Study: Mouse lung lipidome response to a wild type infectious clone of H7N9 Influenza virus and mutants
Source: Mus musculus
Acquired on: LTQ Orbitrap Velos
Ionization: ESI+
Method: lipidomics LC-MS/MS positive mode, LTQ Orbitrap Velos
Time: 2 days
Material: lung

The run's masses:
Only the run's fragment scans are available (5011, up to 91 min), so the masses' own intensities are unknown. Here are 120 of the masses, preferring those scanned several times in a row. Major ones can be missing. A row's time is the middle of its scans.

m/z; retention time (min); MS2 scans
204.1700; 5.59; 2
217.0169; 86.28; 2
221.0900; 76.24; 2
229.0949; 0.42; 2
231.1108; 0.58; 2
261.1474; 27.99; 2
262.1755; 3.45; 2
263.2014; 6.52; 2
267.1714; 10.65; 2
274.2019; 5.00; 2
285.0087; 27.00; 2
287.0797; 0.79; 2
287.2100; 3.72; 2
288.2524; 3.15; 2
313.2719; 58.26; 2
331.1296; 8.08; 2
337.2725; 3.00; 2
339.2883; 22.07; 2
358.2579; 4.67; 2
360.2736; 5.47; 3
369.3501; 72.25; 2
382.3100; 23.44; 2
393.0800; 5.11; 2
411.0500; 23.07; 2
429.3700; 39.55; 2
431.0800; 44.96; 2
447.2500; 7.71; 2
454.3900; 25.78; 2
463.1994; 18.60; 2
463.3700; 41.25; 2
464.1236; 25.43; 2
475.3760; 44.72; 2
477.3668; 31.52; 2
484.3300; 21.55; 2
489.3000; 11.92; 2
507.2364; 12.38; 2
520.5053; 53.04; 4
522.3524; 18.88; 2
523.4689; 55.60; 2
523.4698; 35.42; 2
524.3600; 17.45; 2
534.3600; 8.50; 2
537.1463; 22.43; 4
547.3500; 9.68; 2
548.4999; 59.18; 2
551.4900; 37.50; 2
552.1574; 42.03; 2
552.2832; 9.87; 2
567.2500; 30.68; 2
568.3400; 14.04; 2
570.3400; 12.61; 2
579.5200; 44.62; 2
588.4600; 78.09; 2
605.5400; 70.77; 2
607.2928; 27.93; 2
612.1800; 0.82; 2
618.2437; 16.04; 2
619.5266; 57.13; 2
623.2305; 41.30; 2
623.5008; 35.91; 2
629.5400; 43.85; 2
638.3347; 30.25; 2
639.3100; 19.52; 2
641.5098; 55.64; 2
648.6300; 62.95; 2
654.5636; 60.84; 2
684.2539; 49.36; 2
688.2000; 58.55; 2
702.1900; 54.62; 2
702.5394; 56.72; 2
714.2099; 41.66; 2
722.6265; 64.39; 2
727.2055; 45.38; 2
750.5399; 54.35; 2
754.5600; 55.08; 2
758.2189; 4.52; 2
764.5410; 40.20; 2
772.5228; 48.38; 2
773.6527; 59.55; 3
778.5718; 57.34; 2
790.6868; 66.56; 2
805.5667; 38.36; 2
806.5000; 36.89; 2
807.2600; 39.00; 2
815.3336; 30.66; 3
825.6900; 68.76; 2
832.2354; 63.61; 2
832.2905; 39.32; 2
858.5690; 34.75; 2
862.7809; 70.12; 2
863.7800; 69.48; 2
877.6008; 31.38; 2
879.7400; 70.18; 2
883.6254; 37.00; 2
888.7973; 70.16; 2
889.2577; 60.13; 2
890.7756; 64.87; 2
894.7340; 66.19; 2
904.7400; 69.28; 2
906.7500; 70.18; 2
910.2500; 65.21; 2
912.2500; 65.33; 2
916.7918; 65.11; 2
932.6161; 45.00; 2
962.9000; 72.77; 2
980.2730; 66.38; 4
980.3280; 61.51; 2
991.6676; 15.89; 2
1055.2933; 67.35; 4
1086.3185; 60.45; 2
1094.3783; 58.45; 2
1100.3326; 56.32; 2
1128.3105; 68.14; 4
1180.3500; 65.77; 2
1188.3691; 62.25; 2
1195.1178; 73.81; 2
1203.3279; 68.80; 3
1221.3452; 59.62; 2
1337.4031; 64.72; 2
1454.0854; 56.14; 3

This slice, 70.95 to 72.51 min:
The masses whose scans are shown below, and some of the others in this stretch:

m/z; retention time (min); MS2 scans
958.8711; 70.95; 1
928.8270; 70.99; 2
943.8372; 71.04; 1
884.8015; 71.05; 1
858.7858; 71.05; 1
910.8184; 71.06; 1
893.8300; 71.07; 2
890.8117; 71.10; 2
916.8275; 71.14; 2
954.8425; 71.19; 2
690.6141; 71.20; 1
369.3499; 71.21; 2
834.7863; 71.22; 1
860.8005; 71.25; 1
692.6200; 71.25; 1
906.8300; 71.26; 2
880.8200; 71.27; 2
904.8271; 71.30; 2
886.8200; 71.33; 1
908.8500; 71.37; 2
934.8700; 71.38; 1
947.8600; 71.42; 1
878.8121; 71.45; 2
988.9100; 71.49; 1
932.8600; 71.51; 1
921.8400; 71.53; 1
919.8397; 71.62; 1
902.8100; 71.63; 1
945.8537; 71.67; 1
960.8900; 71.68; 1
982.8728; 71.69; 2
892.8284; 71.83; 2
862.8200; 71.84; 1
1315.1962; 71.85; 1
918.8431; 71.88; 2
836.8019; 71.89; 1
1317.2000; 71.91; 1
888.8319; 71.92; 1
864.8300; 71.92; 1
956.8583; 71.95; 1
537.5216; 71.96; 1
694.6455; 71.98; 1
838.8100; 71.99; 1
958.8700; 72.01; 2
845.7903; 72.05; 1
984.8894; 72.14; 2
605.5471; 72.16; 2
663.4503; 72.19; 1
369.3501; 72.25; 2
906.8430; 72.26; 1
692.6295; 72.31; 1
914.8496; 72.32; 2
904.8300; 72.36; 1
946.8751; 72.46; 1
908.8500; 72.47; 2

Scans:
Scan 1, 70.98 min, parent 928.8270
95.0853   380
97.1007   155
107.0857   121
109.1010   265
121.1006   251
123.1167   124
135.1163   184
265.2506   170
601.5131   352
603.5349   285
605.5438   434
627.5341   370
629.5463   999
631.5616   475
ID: Level 3: TG 56:4 | C59H106O6 | [M+NH4]+. Sum composition; the individual chains are not resolved.
Peak formulas, by exact mass:
- 95.0853: C7H11+
- 97.1007: C7H13+
- 107.0857: C8H11+
- 109.1010: C8H13+
- 121.1006: C9H13+
- 123.1167: C9H15+
- 135.1163: C10H15+
- 265.2506: C18H33O+
- 603.5349: C39H71O4+
- 627.5341: C41H71O4+
- 629.5463: C41H73O4+
- 631.5616: C41H75O4+

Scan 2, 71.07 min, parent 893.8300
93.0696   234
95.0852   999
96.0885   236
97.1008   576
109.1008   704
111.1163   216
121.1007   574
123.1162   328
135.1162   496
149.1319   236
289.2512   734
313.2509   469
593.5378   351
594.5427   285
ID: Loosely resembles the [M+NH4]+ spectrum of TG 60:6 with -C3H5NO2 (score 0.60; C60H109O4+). Low-mass fragments fit 149.1319 C11H17+, 135.1162 C10H15+, 123.1162 C9H15+, 121.1007 C9H13+, 111.1163 C8H15+, 109.1008 C8H13+, 97.1008 C7H13+, 95.0852 C7H11+, 93.0696 C7H9+.

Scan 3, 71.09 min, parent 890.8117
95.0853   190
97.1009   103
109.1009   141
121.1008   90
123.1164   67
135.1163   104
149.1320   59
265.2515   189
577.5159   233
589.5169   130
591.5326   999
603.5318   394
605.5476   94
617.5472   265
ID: Level 3: TG 53:2 | C56H104O6 | [M+NH4]+.
Peak formulas, by exact mass:
- 95.0853: C7H11+
- 97.1009: C7H13+
- 109.1009: C8H13+
- 121.1008: C9H13+
- 123.1164: C9H15+
- 135.1163: C10H15+
- 149.1320: C11H17+
- 265.2515: C18H33O+
- 577.5159: C37H69O4+
- 589.5169: C38H69O4+
- 591.5326: C38H71O4+
- 603.5318: C39H71O4+
- 605.5476: C39H73O4+
- 617.5472: C40H73O4+

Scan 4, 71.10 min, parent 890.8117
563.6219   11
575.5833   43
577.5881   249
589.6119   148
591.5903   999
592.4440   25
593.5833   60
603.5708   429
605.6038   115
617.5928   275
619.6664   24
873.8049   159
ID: Ion formula probably C56H108NO6+. Estimated probability 0.79.
Peak formulas, by exact mass:
- 577.5881: C39H77O2+
- 593.5833: C39H77O3+
- 603.5708: C40H75O3+

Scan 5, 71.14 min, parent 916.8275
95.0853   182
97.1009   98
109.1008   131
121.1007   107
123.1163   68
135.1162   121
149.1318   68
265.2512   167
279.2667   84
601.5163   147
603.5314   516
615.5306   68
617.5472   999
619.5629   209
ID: triacylglycerol; TG 55:3; C58H106O6; [M+NH4]+.
Peak formulas, by exact mass:
- 95.0853: C7H11+
- 97.1009: C7H13+
- 109.1008: C8H13+
- 121.1007: C9H13+
- 123.1163: C9H15+
- 135.1162: C10H15+
- 149.1318: C11H17+
- 265.2512: C18H33O+
- 279.2667: C19H35O+
- 601.5163: C39H69O4+
- 603.5314: C39H71O4+
- 615.5306: C40H71O4+
- 617.5472: C40H73O4+
- 619.5629: C40H75O4+

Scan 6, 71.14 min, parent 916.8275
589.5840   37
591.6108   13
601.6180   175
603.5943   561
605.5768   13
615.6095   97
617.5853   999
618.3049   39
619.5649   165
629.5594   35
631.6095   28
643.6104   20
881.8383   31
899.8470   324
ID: Composition C58H110NO6+; not identified further. Estimated probability 0.96. Class: Glycerolipids.
Peak formulas, by exact mass:
- 617.5853: C41H77O3+
- 619.5649: C40H75O4+

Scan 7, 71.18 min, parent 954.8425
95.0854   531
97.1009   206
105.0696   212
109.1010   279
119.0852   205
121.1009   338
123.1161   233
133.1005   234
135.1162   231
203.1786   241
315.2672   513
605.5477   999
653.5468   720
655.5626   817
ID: Lipid: TG 58:5 (C61H108O6, [M+NH4]+).
Peak formulas, by exact mass:
- 95.0854: C7H11+
- 97.1009: C7H13+
- 105.0696: C8H9+
- 109.1010: C8H13+
- 119.0852: C9H11+
- 121.1009: C9H13+
- 123.1161: C9H15+
- 133.1005: C10H13+
- 135.1162: C10H15+
- 203.1786: C15H23+
- 315.2672: C22H35O+
- 605.5477: C39H73O4+
- 653.5468: C43H73O4+
- 655.5626: C43H75O4+

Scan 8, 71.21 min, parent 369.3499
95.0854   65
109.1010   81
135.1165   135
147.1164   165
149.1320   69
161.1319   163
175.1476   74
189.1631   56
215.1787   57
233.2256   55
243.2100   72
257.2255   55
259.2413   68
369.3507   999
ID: Composition C27H45+; not identified further. Estimated probability 1.00.
Peak formulas, by exact mass:
- 95.0854: C7H11+
- 109.1010: C8H13+
- 135.1165: C10H15+
- 147.1164: C11H15+
- 149.1320: C11H17+
- 161.1319: C12H17+
- 175.1476: C13H19+
- 189.1631: C14H21+
- 215.1787: C16H23+
- 233.2256: C17H29+
- 243.2100: C18H27+
- 257.2255: C19H29+
- 259.2413: C19H31+
- 369.3507: precursor

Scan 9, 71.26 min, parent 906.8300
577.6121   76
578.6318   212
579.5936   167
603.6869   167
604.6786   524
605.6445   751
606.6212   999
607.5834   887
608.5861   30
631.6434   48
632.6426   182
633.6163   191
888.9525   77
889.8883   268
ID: Ion formula probably C57H110NO6+. The selected precursor is its M+2 isotope peak.

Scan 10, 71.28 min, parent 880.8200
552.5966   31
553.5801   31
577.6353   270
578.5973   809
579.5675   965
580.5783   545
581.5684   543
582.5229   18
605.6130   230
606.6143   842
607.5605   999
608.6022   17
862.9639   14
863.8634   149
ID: Ion formula probably C55H108NO6+. The selected precursor is its M+2 isotope peak. Estimated probability 0.82.

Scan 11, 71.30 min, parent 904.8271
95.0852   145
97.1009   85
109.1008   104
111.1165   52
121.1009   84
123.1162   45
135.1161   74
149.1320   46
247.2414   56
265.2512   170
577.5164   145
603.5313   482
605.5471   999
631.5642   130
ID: [M+NH4]+ of TG 54:2, C57H106O6 (rule-based lipid annotation).
Peak formulas, by exact mass:
- 95.0852: C7H11+
- 97.1009: C7H13+
- 109.1008: C8H13+
- 111.1165: C8H15+
- 121.1009: C9H13+
- 123.1162: C9H15+
- 135.1161: C10H15+
- 149.1320: C11H17+
- 247.2414: C18H31+
- 265.2512: C18H33O+
- 577.5164: C37H69O4+
- 603.5313: C39H71O4+
- 605.5471: C39H73O4+
- 631.5642: C41H75O4+

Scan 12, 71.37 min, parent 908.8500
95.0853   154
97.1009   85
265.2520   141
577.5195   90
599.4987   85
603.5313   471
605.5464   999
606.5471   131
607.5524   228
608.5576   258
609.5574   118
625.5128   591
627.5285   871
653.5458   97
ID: Low-mass fragments fit 97.1009 C7H13+, 95.0853 C7H11+.

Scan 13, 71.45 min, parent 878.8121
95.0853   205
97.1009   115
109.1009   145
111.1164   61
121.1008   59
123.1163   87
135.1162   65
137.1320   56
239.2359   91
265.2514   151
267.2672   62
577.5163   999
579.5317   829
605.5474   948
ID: [M+NH4]+ of TG 52:1, C55H104O6 (rule-based lipid annotation). Sum composition; the individual chains are not resolved.
Peak formulas, by exact mass:
- 95.0853: C7H11+
- 97.1009: C7H13+
- 109.1009: C8H13+
- 111.1164: C8H15+
- 121.1008: C9H13+
- 123.1163: C9H15+
- 135.1162: C10H15+
- 137.1320: C10H17+
- 239.2359: C16H31O+
- 265.2514: C18H33O+
- 267.2672: C18H35O+
- 577.5163: C37H69O4+
- 579.5317: C37H71O4+
- 605.5474: C39H73O4+

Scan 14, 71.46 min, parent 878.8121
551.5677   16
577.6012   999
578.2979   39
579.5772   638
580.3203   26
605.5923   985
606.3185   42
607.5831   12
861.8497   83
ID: Composition C55H108NO6+; not identified further. A better scan would help confirm this.

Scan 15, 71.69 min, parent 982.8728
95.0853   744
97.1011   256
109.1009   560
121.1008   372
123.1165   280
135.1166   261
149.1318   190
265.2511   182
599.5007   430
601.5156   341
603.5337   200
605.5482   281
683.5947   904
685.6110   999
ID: [M+NH4]+ of TG 60:5, C63H112O6 (rule-based lipid annotation). Sum composition; the individual chains are not resolved.
Peak formulas, by exact mass:
- 95.0853: C7H11+
- 97.1011: C7H13+
- 109.1009: C8H13+
- 121.1008: C9H13+
- 123.1165: C9H15+
- 135.1166: C10H15+
- 149.1318: C11H17+
- 265.2511: C18H33O+
- 599.5007: C39H67O4+
- 601.5156: C39H69O4+
- 603.5337: C39H71O4+
- 605.5482: C39H73O4+
- 683.5947: C45H79O4+
- 685.6110: C45H81O4+

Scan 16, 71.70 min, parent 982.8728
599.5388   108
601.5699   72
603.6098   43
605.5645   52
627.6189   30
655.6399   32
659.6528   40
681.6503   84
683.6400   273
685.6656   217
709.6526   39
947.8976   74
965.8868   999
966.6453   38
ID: Composition C63H116NO6+; not identified further. A better scan would help confirm this. Much of the strong signal is not assigned to this ion.

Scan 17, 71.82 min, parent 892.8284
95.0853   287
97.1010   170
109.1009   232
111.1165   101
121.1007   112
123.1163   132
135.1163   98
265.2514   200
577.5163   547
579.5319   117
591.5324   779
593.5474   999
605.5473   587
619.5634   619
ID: triacylglycerol; TG 53:1; C56H106O6; [M+NH4]+.
Peak formulas, by exact mass:
- 95.0853: C7H11+
- 97.1010: C7H13+
- 109.1009: C8H13+
- 111.1165: C8H15+
- 121.1007: C9H13+
- 123.1163: C9H15+
- 135.1163: C10H15+
- 265.2514: C18H33O+
- 577.5163: C37H69O4+
- 579.5319: C37H71O4+
- 591.5324: C38H71O4+
- 593.5474: C38H73O4+
- 605.5473: C39H73O4+
- 619.5634: C40H75O4+

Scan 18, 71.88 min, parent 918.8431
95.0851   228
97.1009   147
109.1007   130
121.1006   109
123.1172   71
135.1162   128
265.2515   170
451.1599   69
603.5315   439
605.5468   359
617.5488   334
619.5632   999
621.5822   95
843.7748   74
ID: [M+NH4]+ of TG 55:2, C58H108O6 (rule-based lipid annotation). Sum composition; the individual chains are not resolved.
Peak formulas, by exact mass:
- 95.0851: C7H11+
- 97.1009: C7H13+
- 109.1007: C8H13+
- 121.1006: C9H13+
- 123.1172: C9H15+
- 135.1162: C10H15+
- 265.2515: C18H33O+
- 603.5315: C39H71O4+
- 605.5468: C39H73O4+
- 617.5488: C40H73O4+
- 619.5632: C40H75O4+
- 621.5822: C40H77O4+
- 843.7748: C55H103O5+ (C3H9NO lost)

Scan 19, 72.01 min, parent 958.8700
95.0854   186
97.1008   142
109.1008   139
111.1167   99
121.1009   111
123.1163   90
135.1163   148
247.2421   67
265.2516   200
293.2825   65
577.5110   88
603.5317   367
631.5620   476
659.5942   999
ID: triacylglycerol; TG 58:3; C61H112O6; [M+NH4]+.
Peak formulas, by exact mass:
- 95.0854: C7H11+
- 97.1008: C7H13+
- 109.1008: C8H13+
- 111.1167: C8H15+
- 121.1009: C9H13+
- 123.1163: C9H15+
- 135.1163: C10H15+
- 247.2421: C18H31+
- 265.2516: C18H33O+
- 293.2825: C20H37O+
- 603.5317: C39H71O4+
- 631.5620: C41H75O4+
- 659.5942: C43H79O4+

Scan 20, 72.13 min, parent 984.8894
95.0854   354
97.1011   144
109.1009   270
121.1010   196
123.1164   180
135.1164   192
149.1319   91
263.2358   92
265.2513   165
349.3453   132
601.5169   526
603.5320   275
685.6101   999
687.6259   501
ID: Lipid: TG 60:4 (C63H114O6, [M+NH4]+).
Peak formulas, by exact mass:
- 95.0854: C7H11+
- 97.1011: C7H13+
- 109.1009: C8H13+
- 121.1010: C9H13+
- 123.1164: C9H15+
- 135.1164: C10H15+
- 149.1319: C11H17+
- 263.2358: C18H31O+
- 265.2513: C18H33O+
- 349.3453: C24H45O+
- 601.5169: C39H69O4+
- 603.5320: C39H71O4+
- 685.6101: C45H81O4+
- 687.6259: C45H83O4+

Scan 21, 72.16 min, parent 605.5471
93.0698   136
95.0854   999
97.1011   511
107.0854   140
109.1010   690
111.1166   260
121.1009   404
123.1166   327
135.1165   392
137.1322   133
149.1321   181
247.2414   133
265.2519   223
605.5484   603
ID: Likely formula C39H74O5 ([M+H-H2O]+, ion C39H73O4+). Estimated probability 0.95. Class: Glycerolipids.
Peak formulas, by exact mass:
- 93.0698: C7H9+
- 95.0854: C7H11+
- 97.1011: C7H13+
- 107.0854: C8H11+
- 109.1010: C8H13+
- 111.1166: C8H15+
- 121.1009: C9H13+
- 123.1166: C9H15+
- 135.1165: C10H15+
- 137.1322: C10H17+
- 149.1321: C11H17+
- 247.2414: C18H31+
- 265.2519: C18H33O+
- 605.5484: precursor

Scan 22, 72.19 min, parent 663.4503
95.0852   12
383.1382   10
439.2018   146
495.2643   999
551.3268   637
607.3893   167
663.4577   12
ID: [M+H]+, C42H63O4P, CC(C)(C)c1ccc(OP(=O)(Oc2ccc(C(C)(C)C)cc2C(C)(C)C)Oc2ccc(C(C)(C)C)cc2C(C)(C)C)c(C(C)(C)C)c1, Tris(2,4-di-tert-butylphenyl)phosphate [level 2].
Peak formulas, by exact mass:
- 383.1382: C22H24O4P+
- 439.2018: C26H32O4P+
- 495.2643: C30H40O4P+
- 551.3268: C34H48O4P+
- 607.3893: C38H56O4P+ (C4H8 lost)
- 663.4577: precursor

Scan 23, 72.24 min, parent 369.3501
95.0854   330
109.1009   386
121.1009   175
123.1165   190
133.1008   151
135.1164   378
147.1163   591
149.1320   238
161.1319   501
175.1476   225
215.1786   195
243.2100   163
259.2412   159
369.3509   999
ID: Composition C27H45+; not identified further. Estimated probability 1.00.
Peak formulas, by exact mass:
- 95.0854: C7H11+
- 109.1009: C8H13+
- 121.1009: C9H13+
- 123.1165: C9H15+
- 133.1008: C10H13+
- 135.1164: C10H15+
- 147.1163: C11H15+
- 149.1320: C11H17+
- 161.1319: C12H17+
- 175.1476: C13H19+
- 215.1786: C16H23+
- 243.2100: C18H27+
- 259.2412: C19H31+
- 369.3509: precursor

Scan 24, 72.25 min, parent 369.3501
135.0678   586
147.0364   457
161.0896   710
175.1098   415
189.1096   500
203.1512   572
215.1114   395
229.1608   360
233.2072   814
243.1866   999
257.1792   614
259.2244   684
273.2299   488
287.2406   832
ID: Composition C27H45+; not identified further. A better scan would help confirm this. Much of the strong signal is not assigned to this ion.

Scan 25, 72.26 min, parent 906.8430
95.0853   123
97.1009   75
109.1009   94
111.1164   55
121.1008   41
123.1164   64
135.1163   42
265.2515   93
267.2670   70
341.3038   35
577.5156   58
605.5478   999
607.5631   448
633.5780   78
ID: triacylglycerol; TG 54:1; C57H108O6; [M+NH4]+.
Peak formulas, by exact mass:
- 95.0853: C7H11+
- 97.1009: C7H13+
- 109.1009: C8H13+
- 111.1164: C8H15+
- 121.1008: C9H13+
- 123.1164: C9H15+
- 135.1163: C10H15+
- 265.2515: C18H33O+
- 267.2670: C18H35O+
- 577.5156: C37H69O4+
- 605.5478: C39H73O4+
- 607.5631: C39H75O4+
- 633.5780: C41H77O4+

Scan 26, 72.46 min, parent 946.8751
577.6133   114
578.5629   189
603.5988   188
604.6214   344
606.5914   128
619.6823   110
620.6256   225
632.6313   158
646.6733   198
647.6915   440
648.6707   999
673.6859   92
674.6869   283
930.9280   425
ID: Ion formula probably C60H116NO6+.

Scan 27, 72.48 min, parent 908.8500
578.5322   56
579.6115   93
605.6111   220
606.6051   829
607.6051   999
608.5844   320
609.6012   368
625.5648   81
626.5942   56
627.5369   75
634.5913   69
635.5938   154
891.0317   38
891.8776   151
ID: Ion formula probably C57H112NO6+. The selected precursor is its M+2 isotope peak.

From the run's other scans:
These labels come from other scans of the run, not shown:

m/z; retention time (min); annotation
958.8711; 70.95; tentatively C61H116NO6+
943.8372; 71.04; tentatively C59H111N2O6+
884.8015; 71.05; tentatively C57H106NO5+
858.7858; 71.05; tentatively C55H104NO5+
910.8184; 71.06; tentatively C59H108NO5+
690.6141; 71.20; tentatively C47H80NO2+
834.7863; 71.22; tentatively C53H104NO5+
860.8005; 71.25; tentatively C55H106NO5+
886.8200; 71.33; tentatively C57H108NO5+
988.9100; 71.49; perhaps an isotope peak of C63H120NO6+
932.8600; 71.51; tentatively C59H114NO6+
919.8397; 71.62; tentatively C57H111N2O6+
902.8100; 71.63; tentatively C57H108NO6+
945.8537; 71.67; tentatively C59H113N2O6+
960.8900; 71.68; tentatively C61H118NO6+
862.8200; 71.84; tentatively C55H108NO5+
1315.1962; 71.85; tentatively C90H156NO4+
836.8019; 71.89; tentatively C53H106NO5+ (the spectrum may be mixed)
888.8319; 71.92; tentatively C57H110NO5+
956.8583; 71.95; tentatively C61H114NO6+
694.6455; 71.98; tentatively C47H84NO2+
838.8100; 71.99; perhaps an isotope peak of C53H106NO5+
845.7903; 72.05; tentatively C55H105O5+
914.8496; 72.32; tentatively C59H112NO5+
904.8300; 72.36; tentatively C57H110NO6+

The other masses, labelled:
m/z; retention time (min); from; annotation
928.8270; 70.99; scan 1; TG 56:4, C59H106O6 [M+NH4]+
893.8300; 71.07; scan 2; unknown
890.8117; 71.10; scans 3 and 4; TG 53:2, C56H104O6 [M+NH4]+
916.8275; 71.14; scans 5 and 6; TG 55:3, C58H106O6 [M+NH4]+
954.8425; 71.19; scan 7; TG 58:5, C61H108O6 [M+NH4]+
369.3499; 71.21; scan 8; C27H45+
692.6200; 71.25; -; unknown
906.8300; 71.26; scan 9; perhaps an isotope peak of C57H110NO6+
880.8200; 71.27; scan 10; perhaps an isotope peak of C55H108NO6+
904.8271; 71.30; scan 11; TG 54:2, C57H106O6 [M+NH4]+
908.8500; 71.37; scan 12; unknown
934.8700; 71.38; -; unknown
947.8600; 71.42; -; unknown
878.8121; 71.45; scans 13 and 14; TG 52:1, C55H104O6 [M+NH4]+
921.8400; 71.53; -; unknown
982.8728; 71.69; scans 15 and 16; TG 60:5, C63H112O6 [M+NH4]+
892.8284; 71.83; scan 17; TG 53:1, C56H106O6 [M+NH4]+
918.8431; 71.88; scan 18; TG 55:2, C58H108O6 [M+NH4]+
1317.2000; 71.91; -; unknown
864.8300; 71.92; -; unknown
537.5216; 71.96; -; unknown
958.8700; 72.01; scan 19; TG 58:3, C61H112O6 [M+NH4]+
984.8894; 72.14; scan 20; TG 60:4, C63H114O6 [M+NH4]+
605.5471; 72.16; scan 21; probably C39H74O5 [M+H-H2O]+
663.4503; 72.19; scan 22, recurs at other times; putatively Tris(2,4-di-tert-butylphenyl)phosphate, C42H63O4P [M+H]+, usually a lab contaminant (perhaps background, or a peak's tail)
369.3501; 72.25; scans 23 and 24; C27H45+
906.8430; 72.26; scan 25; TG 54:1, C57H108O6 [M+NH4]+
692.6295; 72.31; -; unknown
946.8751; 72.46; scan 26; tentatively C60H116NO6+
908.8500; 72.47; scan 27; perhaps an isotope peak of C57H112NO6+